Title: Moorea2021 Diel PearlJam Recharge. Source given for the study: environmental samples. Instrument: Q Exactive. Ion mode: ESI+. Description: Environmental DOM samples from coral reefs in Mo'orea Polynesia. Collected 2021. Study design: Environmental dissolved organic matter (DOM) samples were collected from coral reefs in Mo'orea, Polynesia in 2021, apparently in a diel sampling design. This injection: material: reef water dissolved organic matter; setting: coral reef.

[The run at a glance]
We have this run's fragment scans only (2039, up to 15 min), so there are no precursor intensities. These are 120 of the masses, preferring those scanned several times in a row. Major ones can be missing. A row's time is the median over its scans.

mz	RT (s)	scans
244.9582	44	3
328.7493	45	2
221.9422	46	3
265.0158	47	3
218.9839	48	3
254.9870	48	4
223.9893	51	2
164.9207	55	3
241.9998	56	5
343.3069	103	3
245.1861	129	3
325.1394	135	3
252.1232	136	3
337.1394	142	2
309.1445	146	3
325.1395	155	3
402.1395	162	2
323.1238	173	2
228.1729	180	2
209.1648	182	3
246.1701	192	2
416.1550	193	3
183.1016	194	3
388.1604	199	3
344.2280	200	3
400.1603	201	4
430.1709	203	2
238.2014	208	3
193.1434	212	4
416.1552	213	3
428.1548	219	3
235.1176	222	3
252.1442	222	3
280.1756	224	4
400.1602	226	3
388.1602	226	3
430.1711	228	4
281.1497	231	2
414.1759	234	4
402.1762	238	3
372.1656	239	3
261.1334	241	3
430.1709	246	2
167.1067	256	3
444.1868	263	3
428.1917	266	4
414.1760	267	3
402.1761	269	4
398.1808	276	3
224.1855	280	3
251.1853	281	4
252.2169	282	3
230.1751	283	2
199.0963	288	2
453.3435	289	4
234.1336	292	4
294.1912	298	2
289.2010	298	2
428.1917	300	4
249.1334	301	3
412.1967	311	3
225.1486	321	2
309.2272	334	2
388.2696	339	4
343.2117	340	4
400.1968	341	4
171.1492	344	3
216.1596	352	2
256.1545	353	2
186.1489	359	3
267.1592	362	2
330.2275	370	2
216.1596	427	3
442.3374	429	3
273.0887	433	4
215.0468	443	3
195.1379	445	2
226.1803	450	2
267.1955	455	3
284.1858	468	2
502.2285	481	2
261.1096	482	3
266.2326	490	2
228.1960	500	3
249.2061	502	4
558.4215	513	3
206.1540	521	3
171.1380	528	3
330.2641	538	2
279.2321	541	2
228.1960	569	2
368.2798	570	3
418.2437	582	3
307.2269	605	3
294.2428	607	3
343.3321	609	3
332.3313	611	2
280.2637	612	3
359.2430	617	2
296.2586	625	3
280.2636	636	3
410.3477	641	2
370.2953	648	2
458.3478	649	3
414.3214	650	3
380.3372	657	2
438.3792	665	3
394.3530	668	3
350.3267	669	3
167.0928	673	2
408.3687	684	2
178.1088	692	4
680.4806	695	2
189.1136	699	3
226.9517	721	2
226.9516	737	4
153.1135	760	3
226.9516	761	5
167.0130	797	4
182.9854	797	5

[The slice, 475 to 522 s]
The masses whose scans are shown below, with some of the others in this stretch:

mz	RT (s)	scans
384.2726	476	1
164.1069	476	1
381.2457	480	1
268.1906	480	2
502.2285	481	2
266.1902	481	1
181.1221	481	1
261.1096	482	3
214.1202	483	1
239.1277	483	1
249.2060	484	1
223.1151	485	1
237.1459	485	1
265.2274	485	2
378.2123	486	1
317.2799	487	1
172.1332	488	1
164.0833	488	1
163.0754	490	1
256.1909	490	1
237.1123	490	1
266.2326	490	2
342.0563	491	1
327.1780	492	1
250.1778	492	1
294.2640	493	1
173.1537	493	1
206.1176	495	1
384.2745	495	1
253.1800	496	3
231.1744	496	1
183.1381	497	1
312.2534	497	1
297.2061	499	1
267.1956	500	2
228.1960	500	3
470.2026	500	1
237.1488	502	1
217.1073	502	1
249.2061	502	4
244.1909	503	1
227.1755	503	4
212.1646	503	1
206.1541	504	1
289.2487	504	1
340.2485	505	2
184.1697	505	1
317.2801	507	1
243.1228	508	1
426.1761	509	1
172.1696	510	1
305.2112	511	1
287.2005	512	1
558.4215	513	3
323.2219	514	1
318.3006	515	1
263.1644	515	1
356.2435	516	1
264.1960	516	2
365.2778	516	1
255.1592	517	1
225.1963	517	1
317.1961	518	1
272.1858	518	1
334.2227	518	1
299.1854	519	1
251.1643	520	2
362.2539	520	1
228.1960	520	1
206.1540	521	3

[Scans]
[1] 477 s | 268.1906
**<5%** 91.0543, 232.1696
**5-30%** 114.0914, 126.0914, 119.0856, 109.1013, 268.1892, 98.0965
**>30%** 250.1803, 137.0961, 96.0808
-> Composition C15H26NO3+; not identified further. Estimated probability 1.00.
Peak assignments:
  96.0808 C6H10N+
  98.0965 C6H12N+
  109.1013 C8H13+
  114.0914 C6H12NO+
  119.0856 C9H11+
  126.0914 C7H12NO+
  137.0961 C9H13O+
  250.1803 C15H24NO2+ loss of H2O
  268.1892 C15H26NO3+ (precursor)
Ranked candidates for C15H25NO3 [M+H]+:
  2-[1-[(2-oxoazepan-1-yl)methyl]cyclohexyl]acetic acid, O=C(O)CC1(CN2CCCCCC2=O)CCCCC1, p=28%
  none of these, p=72%

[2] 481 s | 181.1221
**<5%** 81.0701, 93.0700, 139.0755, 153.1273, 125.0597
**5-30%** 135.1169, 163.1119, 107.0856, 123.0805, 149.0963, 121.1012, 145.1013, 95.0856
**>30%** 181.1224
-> Composition C11H17O2+; not identified further. Estimated probability 1.00. Likely class: Benzofurans.
Peak assignments:
  81.0701 C6H9+
  93.0700 C7H9+ loss of C4H8O2
  95.0856 C7H11+ loss of C4H6O2
  107.0856 C8H11+ loss of C3H6O2
  121.1012 C9H13+ loss of C2H4O2
  123.0805 C8H11O+ loss of C3H6O
  125.0597 C7H9O2+ loss of C4H8
  135.1169 C10H15+ loss of CH2O2
  139.0755 C8H11O2+ loss of C3H6
  145.1013 C11H13+ loss of 2 H2O
  149.0963 C10H13O+ loss of CH4O
  153.1273 C10H17O+ loss of CO
  163.1119 C11H15O+ loss of H2O
  181.1224 C11H17O2+ (precursor)

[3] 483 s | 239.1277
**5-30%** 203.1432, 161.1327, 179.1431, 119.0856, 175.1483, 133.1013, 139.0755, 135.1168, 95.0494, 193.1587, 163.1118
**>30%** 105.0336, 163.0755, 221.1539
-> C13H19O4+; most likely C13H18O4 as [M+H]+. No structure assigned. Estimated probability 0.93. Likely class: Benzene and substituted derivatives.
Peak assignments:
  95.0494 C6H7O+
  105.0336 C7H5O+
  119.0856 C9H11+
  133.1013 C10H13+
  135.1168 C10H15+
  139.0755 C8H11O2+
  161.1327 C12H17+ loss of CH2O4
  163.0755 C10H11O2+ loss of C3H8O2
  163.1118 C11H15O+ loss of C2H4O3

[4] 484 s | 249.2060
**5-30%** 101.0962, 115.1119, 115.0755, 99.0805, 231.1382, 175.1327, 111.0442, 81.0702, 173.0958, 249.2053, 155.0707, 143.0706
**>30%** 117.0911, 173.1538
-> C13H29O4+; most likely C13H28O4 as [M+H]+. No structure assigned. Estimated probability 0.90. Likely class: Organooxygen compounds.
Peak assignments:
  81.0702 C6H9+
  99.0805 C6H11O+
  101.0962 C6H13O+
  115.0755 C6H11O2+
  115.1119 C7H15O+
  117.0911 C6H13O2+
  173.1538 C10H21O2+ loss of C3H8O2
  175.1327 C9H19O3+ loss of C4H10O
  249.2053 C13H29O4+ (precursor)

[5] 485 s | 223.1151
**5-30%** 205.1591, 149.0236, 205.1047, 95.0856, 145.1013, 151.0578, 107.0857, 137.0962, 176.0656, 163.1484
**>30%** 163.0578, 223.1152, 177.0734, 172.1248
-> Composition C13H19OS+; not identified further. Estimated probability 0.97.
Peak assignments:
  95.0856 C7H11+
  107.0857 C8H11+
  137.0962 C9H13O+ loss of C4H6S
  145.1013 C11H13+ loss of C2H6OS
  151.0578 C9H11S+ loss of C4H8O
  163.0578 C10H11S+ loss of C3H8O
  163.1484 C12H19+ loss of COS
  172.1248 C13H16+•
  176.0656 C11H12S+•
  177.0734 C11H13S+ loss of C2H6O
  205.1047 C13H17S+ loss of H2O
  223.1152 C13H19OS+ (precursor)

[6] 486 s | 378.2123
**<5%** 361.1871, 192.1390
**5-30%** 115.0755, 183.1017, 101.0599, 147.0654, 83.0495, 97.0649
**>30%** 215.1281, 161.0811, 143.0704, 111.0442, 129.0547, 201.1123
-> C17H32NO8+; most likely C17H28O8 as [M+NH4]+. No structure assigned. Estimated probability 1.00. Likely class: Carboxylic acids and derivatives.
Peak assignments:
  83.0495 C5H7O+
  97.0649 C6H9O+
  101.0599 C5H9O2+
  111.0442 C6H7O2+
  115.0755 C6H11O2+
  129.0547 C6H9O3+
  143.0704 C7H11O3+
  147.0654 C6H11O4+
  161.0811 C7H13O4+
  183.1017 C10H15O3+
  201.1123 C10H17O4+
  215.1281 C11H19O4+
  361.1871 C17H29O8+ loss of NH3
Ranked candidates for C17H28O8 [M+NH4]+:
  COC(=O)CCCCC(=O)OCCCCOC(=O)CCCCC(=O)O (in silico), p=7%
  O=C(O)CCCCCC(=O)OCCCCOC(=O)CCCCC(=O)O (in silico), p=4%
  none of these, p=89%

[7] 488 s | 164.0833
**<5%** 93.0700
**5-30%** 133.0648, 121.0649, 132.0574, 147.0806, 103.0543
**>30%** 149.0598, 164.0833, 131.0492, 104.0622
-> Formula only (level 4): ion C10H12O2+; adduct uncertain.
Peak assignments:
  93.0700 C7H9+ loss of C3H3O2
  103.0543 C8H7+ loss of C2H5O2
  104.0622 C8H8+•
  121.0649 C8H9O+ loss of C2H3O
  131.0492 C9H7O+
  132.0574 C9H8O+•
  133.0648 C9H9O+ loss of CH3O
  147.0806 C10H11O+ loss of HO
  149.0598 C9H9O2+ loss of CH3
  164.0833 C10H12O2+ (precursor)

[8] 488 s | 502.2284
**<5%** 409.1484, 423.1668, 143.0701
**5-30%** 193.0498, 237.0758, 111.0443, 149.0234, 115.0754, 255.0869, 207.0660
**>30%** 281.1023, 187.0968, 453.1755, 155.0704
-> C23H36NO11+; most likely C23H32O11 as [M+NH4]+. No structure assigned. Estimated probability 0.91. Likely class: Carboxylic acids and derivatives.
Peak assignments:
  111.0443 C6H7O2+
  115.0754 C6H11O2+
  143.0701 C7H11O3+
  149.0234 C8H5O3+
  155.0704 C8H11O3+
  187.0968 C9H15O4+
  193.0498 C10H9O4+
  207.0660 C11H11O4+
  237.0758 C12H13O5+
  255.0869 C12H15O6+
  281.1023 C14H17O6+
  409.1484 C20H25O9+
  423.1668 C21H27O9+
  453.1755 C22H29O10+

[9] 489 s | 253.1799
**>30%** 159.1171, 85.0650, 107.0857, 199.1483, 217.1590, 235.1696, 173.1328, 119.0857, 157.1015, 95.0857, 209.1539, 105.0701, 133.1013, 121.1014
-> Composition C15H25O3+; not identified further. Estimated probability 1.00.
Peak assignments:
  85.0650 C5H9O+
  95.0857 C7H11+
  105.0701 C8H9+
  107.0857 C8H11+
  119.0857 C9H11+
  121.1014 C9H13+
  133.1013 C10H13+
  157.1015 C12H13+
  159.1171 C12H15+
  173.1328 C13H17+
  199.1483 C15H19+ loss of 3 H2O
  209.1539 C13H21O2+ loss of C2H4O
  217.1590 C15H21O+ loss of 2 H2O
  235.1696 C15H23O2+ loss of H2O

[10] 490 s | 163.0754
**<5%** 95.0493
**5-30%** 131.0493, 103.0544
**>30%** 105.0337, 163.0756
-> Composition C10H11O2+; not identified further. Estimated probability 1.00.
Peak assignments:
  103.0544 C8H7+ loss of C2H4O2
  105.0337 C7H5O+ loss of C3H6O
  131.0493 C9H7O+ loss of CH4O
  163.0756 C10H11O2+ (precursor)

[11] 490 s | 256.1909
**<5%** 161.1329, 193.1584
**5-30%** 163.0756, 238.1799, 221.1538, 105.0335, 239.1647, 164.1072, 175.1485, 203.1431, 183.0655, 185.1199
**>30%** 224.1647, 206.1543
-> Composition C14H26NO3+; not identified further. Estimated probability 1.00.
Peak assignments:
  105.0335 C7H5O+
  161.1329 C12H17+
  175.1485 C13H19+
  193.1584 C13H21O+ loss of CH5NO2
  203.1431 C14H19O+ loss of 2 H2O + NH3
  206.1543 C13H20NO+
  221.1538 C14H21O2+ loss of H2O + NH3
  224.1647 C13H22NO2+ loss of CH4O
  238.1799 C14H24NO2+ loss of H2O
  239.1647 C14H23O3+ loss of NH3

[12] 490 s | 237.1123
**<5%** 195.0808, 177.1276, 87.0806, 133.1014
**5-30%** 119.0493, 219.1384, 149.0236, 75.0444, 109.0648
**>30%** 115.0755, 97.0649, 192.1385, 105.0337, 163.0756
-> C13H17O4+; most likely C13H16O4 as [M+H]+. No structure assigned. Estimated probability 0.98. Likely class: Benzene and substituted derivatives.
Peak assignments:
  75.0444 C3H7O2+
  87.0806 C5H11O+
  97.0649 C6H9O+
  105.0337 C7H5O+
  109.0648 C7H9O+
  115.0755 C6H11O2+
  119.0493 C8H7O+
  133.1014 C10H13+
  149.0236 C8H5O3+ loss of C5H12O
  163.0756 C10H11O2+ loss of C3H6O2

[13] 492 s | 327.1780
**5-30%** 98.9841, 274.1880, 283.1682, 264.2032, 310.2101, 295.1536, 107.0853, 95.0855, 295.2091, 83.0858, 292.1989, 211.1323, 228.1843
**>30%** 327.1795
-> By mass alone: 107.0853 C8H11+, 95.0855 C7H11+, 83.0858 C6H11+. Formula: undetermined. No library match.

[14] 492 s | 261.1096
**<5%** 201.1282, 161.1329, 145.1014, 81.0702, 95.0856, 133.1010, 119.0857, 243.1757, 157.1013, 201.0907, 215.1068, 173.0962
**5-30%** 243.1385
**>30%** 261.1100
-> Elutes with scan 3, and the two masses fit one molecule, C13H18O4, as [M+H]+ there and [M+Na]+ here. The ion is then C13H18NaO4+.
Peak assignments:
  81.0702 C6H9+
  95.0856 C7H11+
  119.0857 C9H11+
  133.1010 C10H13+
  145.1014 C11H13+
  157.1013 C12H13+
  173.0962 C12H13O+
  201.0907 C13H13O2+
  261.1100 C13H18NaO4+ (precursor)

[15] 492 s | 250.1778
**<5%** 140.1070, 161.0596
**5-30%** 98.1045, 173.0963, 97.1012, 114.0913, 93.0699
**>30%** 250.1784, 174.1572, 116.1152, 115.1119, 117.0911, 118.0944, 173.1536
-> Composition C13H25NNaO2+; not identified further. This ion alone may not settle the call.

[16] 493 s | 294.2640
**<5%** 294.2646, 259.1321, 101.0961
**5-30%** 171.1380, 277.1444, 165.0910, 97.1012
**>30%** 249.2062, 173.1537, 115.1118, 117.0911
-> C15H36NO4+; most likely C15H32O4 as [M+NH4]+. No structure assigned. Estimated probability 0.90.
Peak assignments:
  97.1012 C7H13+
  101.0961 C6H13O+
  115.1118 C7H15O+
  117.0911 C6H13O2+
  249.2062 C13H29O4+ loss of C2H7N
  294.2646 C15H36NO4+ (precursor)
Ranked candidates for C15H32O4 [M+NH4]+:
  1-[2-[2-(2-ethoxypropoxy)propoxy]propoxy]butane, CCCCOCC(C)OCC(C)OCC(C)OCC, p=11%
  none of these, p=89%

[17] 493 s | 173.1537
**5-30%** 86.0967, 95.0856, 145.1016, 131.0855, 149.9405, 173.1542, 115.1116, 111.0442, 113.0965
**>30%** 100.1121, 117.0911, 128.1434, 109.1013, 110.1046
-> Neutral losses: C4H8 to 117.0911. By mass alone: 128.1434 C8H18N+, 117.0911 C6H13O2+, 115.1116 C7H15O+, 113.0965 C7H13O+, 100.1121 C6H14N+. Formula: undetermined. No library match.

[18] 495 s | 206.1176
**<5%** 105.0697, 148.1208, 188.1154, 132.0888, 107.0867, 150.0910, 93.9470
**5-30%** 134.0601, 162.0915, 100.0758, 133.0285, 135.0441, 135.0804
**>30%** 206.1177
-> Composition C12H16NO2+; not identified further. Estimated probability 1.00.
Peak assignments:
  100.0758 C5H10NO+
  105.0697 C8H9+
  133.0285 C8H5O2+ loss of C4H11N
  134.0601 C8H8NO+ loss of C4H8O
  135.0441 C8H7O2+ loss of C4H9N
  135.0804 C9H11O+ loss of C3H5NO
  150.0910 C9H12NO+ loss of C3H4O
  162.0915 C10H12NO+ loss of C2H4O
  206.1177 C12H16NO2+ (precursor)

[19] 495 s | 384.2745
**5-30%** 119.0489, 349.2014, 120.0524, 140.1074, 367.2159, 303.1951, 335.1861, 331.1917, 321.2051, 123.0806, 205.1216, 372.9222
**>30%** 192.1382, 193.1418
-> Ion formula probably C21H38NO5+. This spectrum alone may not be enough to confirm it. Estimated probability 0.59.
Peak assignments:
  119.0489 C8H7O+
  123.0806 C8H11O+
  192.1382 C12H18NO+
  205.1216 C13H17O2+
  303.1951 C19H27O3+

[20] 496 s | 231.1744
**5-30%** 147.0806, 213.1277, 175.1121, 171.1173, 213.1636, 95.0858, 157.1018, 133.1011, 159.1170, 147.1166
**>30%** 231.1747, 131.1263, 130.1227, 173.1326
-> Composition C16H23O+; not identified further. Estimated probability 0.98.
Peak assignments:
  95.0858 C7H11+
  133.1011 C10H13+ loss of C6H10O
  147.0806 C10H11O+ loss of C6H12
  147.1166 C11H15+ loss of C5H8O
  157.1018 C12H13+ loss of C4H10O
  159.1170 C12H15+ loss of C4H8O
  171.1173 C13H15+ loss of C3H8O
  173.1326 C13H17+ loss of C3H6O
  175.1121 C12H15O+ loss of C4H8
  213.1636 C16H21+ loss of H2O
  231.1747 C16H23O+ (precursor)

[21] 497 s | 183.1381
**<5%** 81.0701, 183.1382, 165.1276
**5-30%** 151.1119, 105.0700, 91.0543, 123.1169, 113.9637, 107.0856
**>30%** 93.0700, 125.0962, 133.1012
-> Composition C11H19O2+; not identified further. Estimated probability 1.00.
Peak assignments:
  81.0701 C6H9+
  91.0543 C7H7+
  93.0700 C7H9+ loss of C4H10O2
  105.0700 C8H9+
  107.0856 C8H11+ loss of C3H8O2
  123.1169 C9H15+ loss of C2H4O2
  125.0962 C8H13O+ loss of C3H6O
  133.1012 C10H13+
  151.1119 C10H15O+ loss of CH4O
  183.1382 C11H19O2+ (precursor)

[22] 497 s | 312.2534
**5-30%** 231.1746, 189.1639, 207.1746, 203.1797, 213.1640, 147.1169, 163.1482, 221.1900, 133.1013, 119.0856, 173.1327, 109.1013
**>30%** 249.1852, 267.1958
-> C18H34NO3+; most likely C18H30O3 as [M+NH4]+. No structure assigned. Estimated probability 0.88.
Peak assignments:
  109.1013 C8H13+
  119.0856 C9H11+
  133.1013 C10H13+
  147.1169 C11H15+
  163.1482 C12H19+
  203.1797 C15H23+
  207.1746 C14H23O+
  213.1640 C16H21+
  221.1900 C15H25O+ loss of C3H9NO2
  231.1746 C16H23O+
  249.1852 C16H25O2+
  267.1958 C16H27O3+ loss of C2H7N

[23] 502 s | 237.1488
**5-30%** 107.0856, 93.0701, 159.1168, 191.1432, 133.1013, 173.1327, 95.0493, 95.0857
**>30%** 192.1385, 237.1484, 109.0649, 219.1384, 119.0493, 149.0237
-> C14H21O3+; most likely C14H20O3 as [M+H]+. No structure assigned. Estimated probability 0.72.
Peak assignments:
  93.0701 C7H9+
  95.0493 C6H7O+
  95.0857 C7H11+
  107.0856 C8H11+
  109.0649 C7H9O+
  119.0493 C8H7O+
  133.1013 C10H13+
  159.1168 C12H15+ loss of C2H6O3
  173.1327 C13H17+ loss of CH2O2 + H2O
  191.1432 C13H19O+ loss of CH2O2
  219.1384 C14H19O2+ loss of H2O
  237.1484 C14H21O3+ (precursor)

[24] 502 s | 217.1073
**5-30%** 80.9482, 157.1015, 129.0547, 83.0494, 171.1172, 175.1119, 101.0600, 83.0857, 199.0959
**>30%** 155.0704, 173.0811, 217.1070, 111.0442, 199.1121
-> C10H17O5+; most likely C10H16O5 as [M+H]+. No structure assigned. Estimated probability 0.71.
Peak assignments:
  83.0494 C5H7O+
  83.0857 C6H11+
  101.0600 C5H9O2+
  111.0442 C6H7O2+
  129.0547 C6H9O3+ loss of C4H8O2
  155.0704 C8H11O3+ loss of C2H6O2
  173.0811 C8H13O4+ loss of C2H4O
  199.0959 C10H15O4+ loss of H2O
  217.1070 C10H17O5+ (precursor)

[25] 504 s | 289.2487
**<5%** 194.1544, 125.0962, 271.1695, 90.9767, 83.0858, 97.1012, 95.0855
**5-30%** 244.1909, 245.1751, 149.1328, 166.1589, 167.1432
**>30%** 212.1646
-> Ion formula probably C15H33N2O3+. Estimated probability 0.76.
Peak assignments:
  125.0962 C8H13O+
  149.1328 C11H17+
  194.1544 C12H20NO+
  212.1646 C12H22NO2+
  244.1909 C13H26NO3+ loss of C2H7N

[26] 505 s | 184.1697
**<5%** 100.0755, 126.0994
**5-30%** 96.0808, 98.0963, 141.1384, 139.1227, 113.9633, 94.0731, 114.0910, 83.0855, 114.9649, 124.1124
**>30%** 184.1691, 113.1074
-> Composition C11H22NO+; not identified further.

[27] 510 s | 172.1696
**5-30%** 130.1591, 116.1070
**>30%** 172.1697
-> C10H22NO+; most likely C10H21NO as [M+H]+. No structure assigned. Estimated probability 0.99. Likely class: Carboxylic acids and derivatives.
Peak assignments:
  116.1070 C6H14NO+ loss of C4H8
  130.1591 C8H20N+ loss of C2H2O
  172.1697 C10H22NO+ (precursor)
Ranked candidates for C10H21NO [M+H]+:
  N,N-Dibutylacetamide, CCCCN(CCCC)C(C)=O, p=39%
  none of these, p=61%

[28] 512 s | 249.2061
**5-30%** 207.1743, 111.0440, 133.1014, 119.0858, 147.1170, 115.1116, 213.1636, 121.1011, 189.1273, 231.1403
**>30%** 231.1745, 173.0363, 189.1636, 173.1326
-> Ion formula probably C13H29O4+. This scan alone may not settle the call.

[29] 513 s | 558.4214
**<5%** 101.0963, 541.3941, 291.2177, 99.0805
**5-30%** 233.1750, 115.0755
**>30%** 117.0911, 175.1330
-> Tentatively PPG (9), CC(O)COC(C)COC(C)COC(C)COC(C)COC(C)COC(C)COC(C)COC(C)CO (C27H56O10, [M+NH4]+). Estimated probability 0.67. Likely class: Organooxygen compounds.
Peak assignments:
  101.0963 C6H13O+
  115.0755 C6H11O2+
  117.0911 C6H13O2+
  175.1330 C9H19O3+
  233.1750 C12H25O4+
  541.3941 C27H57O10+ loss of NH3
Ranked candidates for C27H56O10 [M+NH4]+:
  PPG (9), CC(O)COC(C)COC(C)COC(C)COC(C)COC(C)COC(C)COC(C)COC(C)CO, p=67%
  none of these, p=33%

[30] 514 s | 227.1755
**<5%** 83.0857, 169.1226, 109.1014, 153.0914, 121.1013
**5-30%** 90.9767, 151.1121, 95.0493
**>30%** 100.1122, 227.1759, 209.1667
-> Tentatively 1,8-diazacyclotetradecane-2,7-dione, O=C1CCCCC(=O)NCCCCCCN1 (C12H22N2O2, [M+H]+). Estimated probability 0.62.
Peak assignments:
  83.0857 C6H11+
  95.0493 C6H7O+
  100.1122 C6H14N+
  151.1121 C10H15O+ loss of C2H8N2O
  169.1226 C10H17O2+ loss of C2H6N2
  227.1759 C12H23N2O2+ (precursor)
Ranked candidates for C12H22N2O2 [M+H]+:
  1,8-diazacyclotetradecane-2,7-dione, O=C1CCCCC(=O)NCCCCCCN1, p=62%
  none of these, p=38%

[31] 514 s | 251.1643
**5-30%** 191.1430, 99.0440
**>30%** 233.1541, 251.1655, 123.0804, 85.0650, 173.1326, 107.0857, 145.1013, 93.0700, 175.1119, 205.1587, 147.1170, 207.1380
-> Composition C15H23O3+; not identified further. Estimated probability 1.00.
Peak assignments:
  85.0650 C5H9O+
  93.0700 C7H9+
  99.0440 C5H7O2+
  107.0857 C8H11+
  123.0804 C8H11O+
  145.1013 C11H13+
  147.1170 C11H15+
  173.1326 C13H17+ loss of C2H6O3
  175.1119 C12H15O+ loss of C3H8O2
  191.1430 C13H19O+ loss of C2H4O2
  205.1587 C14H21O+ loss of CH2O2
  207.1380 C13H19O2+ loss of C2H4O
  233.1541 C15H21O2+ loss of H2O
  251.1655 C15H23O3+ (precursor)

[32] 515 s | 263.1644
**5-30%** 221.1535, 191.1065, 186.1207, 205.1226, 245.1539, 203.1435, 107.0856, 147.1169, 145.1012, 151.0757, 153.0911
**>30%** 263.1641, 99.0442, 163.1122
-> Composition C16H23O3+; not identified further. Estimated probability 1.00.
Peak assignments:
  99.0442 C5H7O2+
  107.0856 C8H11+
  145.1012 C11H13+
  147.1169 C11H15+
  151.0757 C9H11O2+
  153.0911 C9H13O2+
  163.1122 C11H15O+
  191.1065 C12H15O2+ loss of C4H8O
  203.1435 C14H19O+ loss of C2H4O2
  205.1226 C13H17O2+ loss of C3H6O
  221.1535 C14H21O2+ loss of C2H2O
  245.1539 C16H21O2+ loss of H2O
  263.1641 C16H23O3+ (precursor)

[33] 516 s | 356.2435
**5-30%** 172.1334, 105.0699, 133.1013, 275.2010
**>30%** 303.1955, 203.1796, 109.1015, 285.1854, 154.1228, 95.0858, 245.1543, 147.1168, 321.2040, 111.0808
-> Composition C19H34NO5+; not identified further. Estimated probability 0.99.
Peak assignments:
  95.0858 C7H11+
  105.0699 C8H9+
  109.1015 C8H13+
  111.0808 C7H11O+
  133.1013 C10H13+
  147.1168 C11H15+
  154.1228 C9H16NO+
  172.1334 C9H18NO2+
  203.1796 C15H23+
  245.1543 C16H21O2+
  275.2010 C18H27O2+
  285.1854 C19H25O2+
  303.1955 C19H27O3+ loss of 2 H2O + NH3

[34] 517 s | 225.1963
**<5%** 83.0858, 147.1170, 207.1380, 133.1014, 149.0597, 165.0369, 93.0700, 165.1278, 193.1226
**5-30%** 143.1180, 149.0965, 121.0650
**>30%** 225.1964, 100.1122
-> Tentatively Dicyclohexylurea, O=C(NC1CCCCC1)NC1CCCCC1 or a related isomer (C13H24N2O, [M+H]+). Estimated probability 0.63.
Peak assignments:
  83.0858 C6H11+
  93.0700 C7H9+
  100.1122 C6H14N+
  121.0650 C8H9O+
  133.1014 C10H13+
  143.1180 C7H15N2O+ loss of C6H10
  147.1170 C11H15+
  165.1278 C11H17O+ loss of C2H8N2
  225.1964 C13H25N2O+ (precursor)
Ranked candidates for C13H24N2O [M+H]+:
  Dicyclohexylurea, O=C(NC1CCCCC1)NC1CCCCC1, p=13%
  none of these, p=87%

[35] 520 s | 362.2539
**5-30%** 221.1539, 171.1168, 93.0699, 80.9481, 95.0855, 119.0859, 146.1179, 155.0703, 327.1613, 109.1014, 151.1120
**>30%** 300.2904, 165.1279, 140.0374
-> Ion formula probably C18H36NO6+. This ion alone may not settle the call. Estimated probability 0.81.
Peak assignments:
  93.0699 C7H9+
  95.0855 C7H11+
  109.1014 C8H13+
  119.0859 C9H11+
  151.1120 C10H15O+
  155.0703 C8H11O3+
  165.1279 C11H17O+
  171.1168 C13H15+

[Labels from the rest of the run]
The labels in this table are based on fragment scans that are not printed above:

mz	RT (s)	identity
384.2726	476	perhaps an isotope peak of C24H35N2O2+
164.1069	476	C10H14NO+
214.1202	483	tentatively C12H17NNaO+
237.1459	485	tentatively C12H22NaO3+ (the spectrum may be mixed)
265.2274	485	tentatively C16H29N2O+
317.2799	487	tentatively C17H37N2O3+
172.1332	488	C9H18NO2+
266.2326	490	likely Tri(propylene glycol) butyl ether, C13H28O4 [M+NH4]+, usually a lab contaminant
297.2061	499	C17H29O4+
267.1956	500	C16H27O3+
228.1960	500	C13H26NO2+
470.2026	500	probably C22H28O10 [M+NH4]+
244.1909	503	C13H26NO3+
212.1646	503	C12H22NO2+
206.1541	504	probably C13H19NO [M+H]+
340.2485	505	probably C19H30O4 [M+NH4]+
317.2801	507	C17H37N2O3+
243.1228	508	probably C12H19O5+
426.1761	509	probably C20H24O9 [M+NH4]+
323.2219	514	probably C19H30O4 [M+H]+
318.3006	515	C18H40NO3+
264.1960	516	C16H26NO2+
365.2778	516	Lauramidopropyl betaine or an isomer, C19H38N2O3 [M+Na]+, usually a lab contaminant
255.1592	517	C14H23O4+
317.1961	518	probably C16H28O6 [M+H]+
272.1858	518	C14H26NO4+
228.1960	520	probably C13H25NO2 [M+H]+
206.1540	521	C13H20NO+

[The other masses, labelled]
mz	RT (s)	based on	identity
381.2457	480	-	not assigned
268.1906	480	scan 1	C15H26NO3+
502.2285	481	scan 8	probably C23H32O11 [M+NH4]+
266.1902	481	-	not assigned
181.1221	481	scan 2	C11H17O2+
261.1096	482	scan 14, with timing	probably [M+Na]+ of the molecule that gives 239.1277 (C13H18O4)
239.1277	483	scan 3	probably C13H18O4 [M+H]+
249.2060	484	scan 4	probably C13H28O4 [M+H]+
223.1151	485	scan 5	C13H19OS+
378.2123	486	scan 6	probably C17H28O8 [M+NH4]+
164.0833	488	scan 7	C10H12O2+
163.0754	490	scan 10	C10H11O2+
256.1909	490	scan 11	C14H26NO3+
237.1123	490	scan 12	probably C13H16O4 [M+H]+
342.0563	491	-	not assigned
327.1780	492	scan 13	not assigned
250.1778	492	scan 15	probably C13H25NNaO2+
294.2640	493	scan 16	probably C15H32O4 [M+NH4]+
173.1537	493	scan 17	not assigned
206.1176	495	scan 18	C12H16NO2+
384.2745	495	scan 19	tentatively C21H38NO5+
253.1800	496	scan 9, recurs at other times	C15H25O3+ (perhaps background, or a peak's tail)
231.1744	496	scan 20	C16H23O+
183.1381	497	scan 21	C11H19O2+
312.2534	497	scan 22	probably C18H30O3 [M+NH4]+
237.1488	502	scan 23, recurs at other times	probably C14H20O3 [M+H]+ (perhaps background, or a peak's tail)
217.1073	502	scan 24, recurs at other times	probably C10H16O5 [M+H]+ (perhaps background, or a peak's tail)
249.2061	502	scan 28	tentatively C13H29O4+
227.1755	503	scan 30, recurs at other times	tentatively 1,8-diazacyclotetradecane-2,7-dione, C12H22N2O2 [M+H]+, usually a lab contaminant (perhaps background, or a peak's tail)
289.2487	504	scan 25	tentatively C15H33N2O3+
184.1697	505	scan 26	probably C11H22NO+
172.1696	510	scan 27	probably C10H21NO [M+H]+
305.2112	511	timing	probably [M+H-H2O]+ of the molecule that gives 323.2219 (C19H30O4)
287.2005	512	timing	probably [M+H-2H2O]+ of the molecule that gives 323.2219 (C19H30O4)
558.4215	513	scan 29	tentatively PPG (9), C27H56O10 [M+NH4]+, usually a lab contaminant
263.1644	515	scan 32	C16H23O3+
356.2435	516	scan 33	C19H34NO5+
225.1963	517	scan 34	tentatively Dicyclohexylurea or an isomer, C13H24N2O [M+H]+, usually a lab contaminant
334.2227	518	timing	probably [M+NH4]+ of the molecule that gives 317.1961 (C16H28O6)
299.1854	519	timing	probably [M+H-H2O]+ of the molecule that gives 317.1961 (C16H28O6)
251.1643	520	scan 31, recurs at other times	C15H23O3+ (perhaps background, or a peak's tail)
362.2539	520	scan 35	tentatively C18H36NO6+

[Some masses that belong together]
- At 483 s, 2 masses probably come from one molecule, C13H18O4: 239.1277 [M+H]+ and 261.1096 [M+Na]+.
- At 514 s, 3 masses probably come from one molecule, C19H30O4: 323.2219 [M+H]+, 305.2112 [M+H-H2O]+ and 287.2005 [M+H-2H2O]+.
- At 518 s, 3 masses probably come from one molecule, C16H28O6: 317.1961 [M+H]+, 334.2227 [M+NH4]+ and 299.1854 [M+H-H2O]+.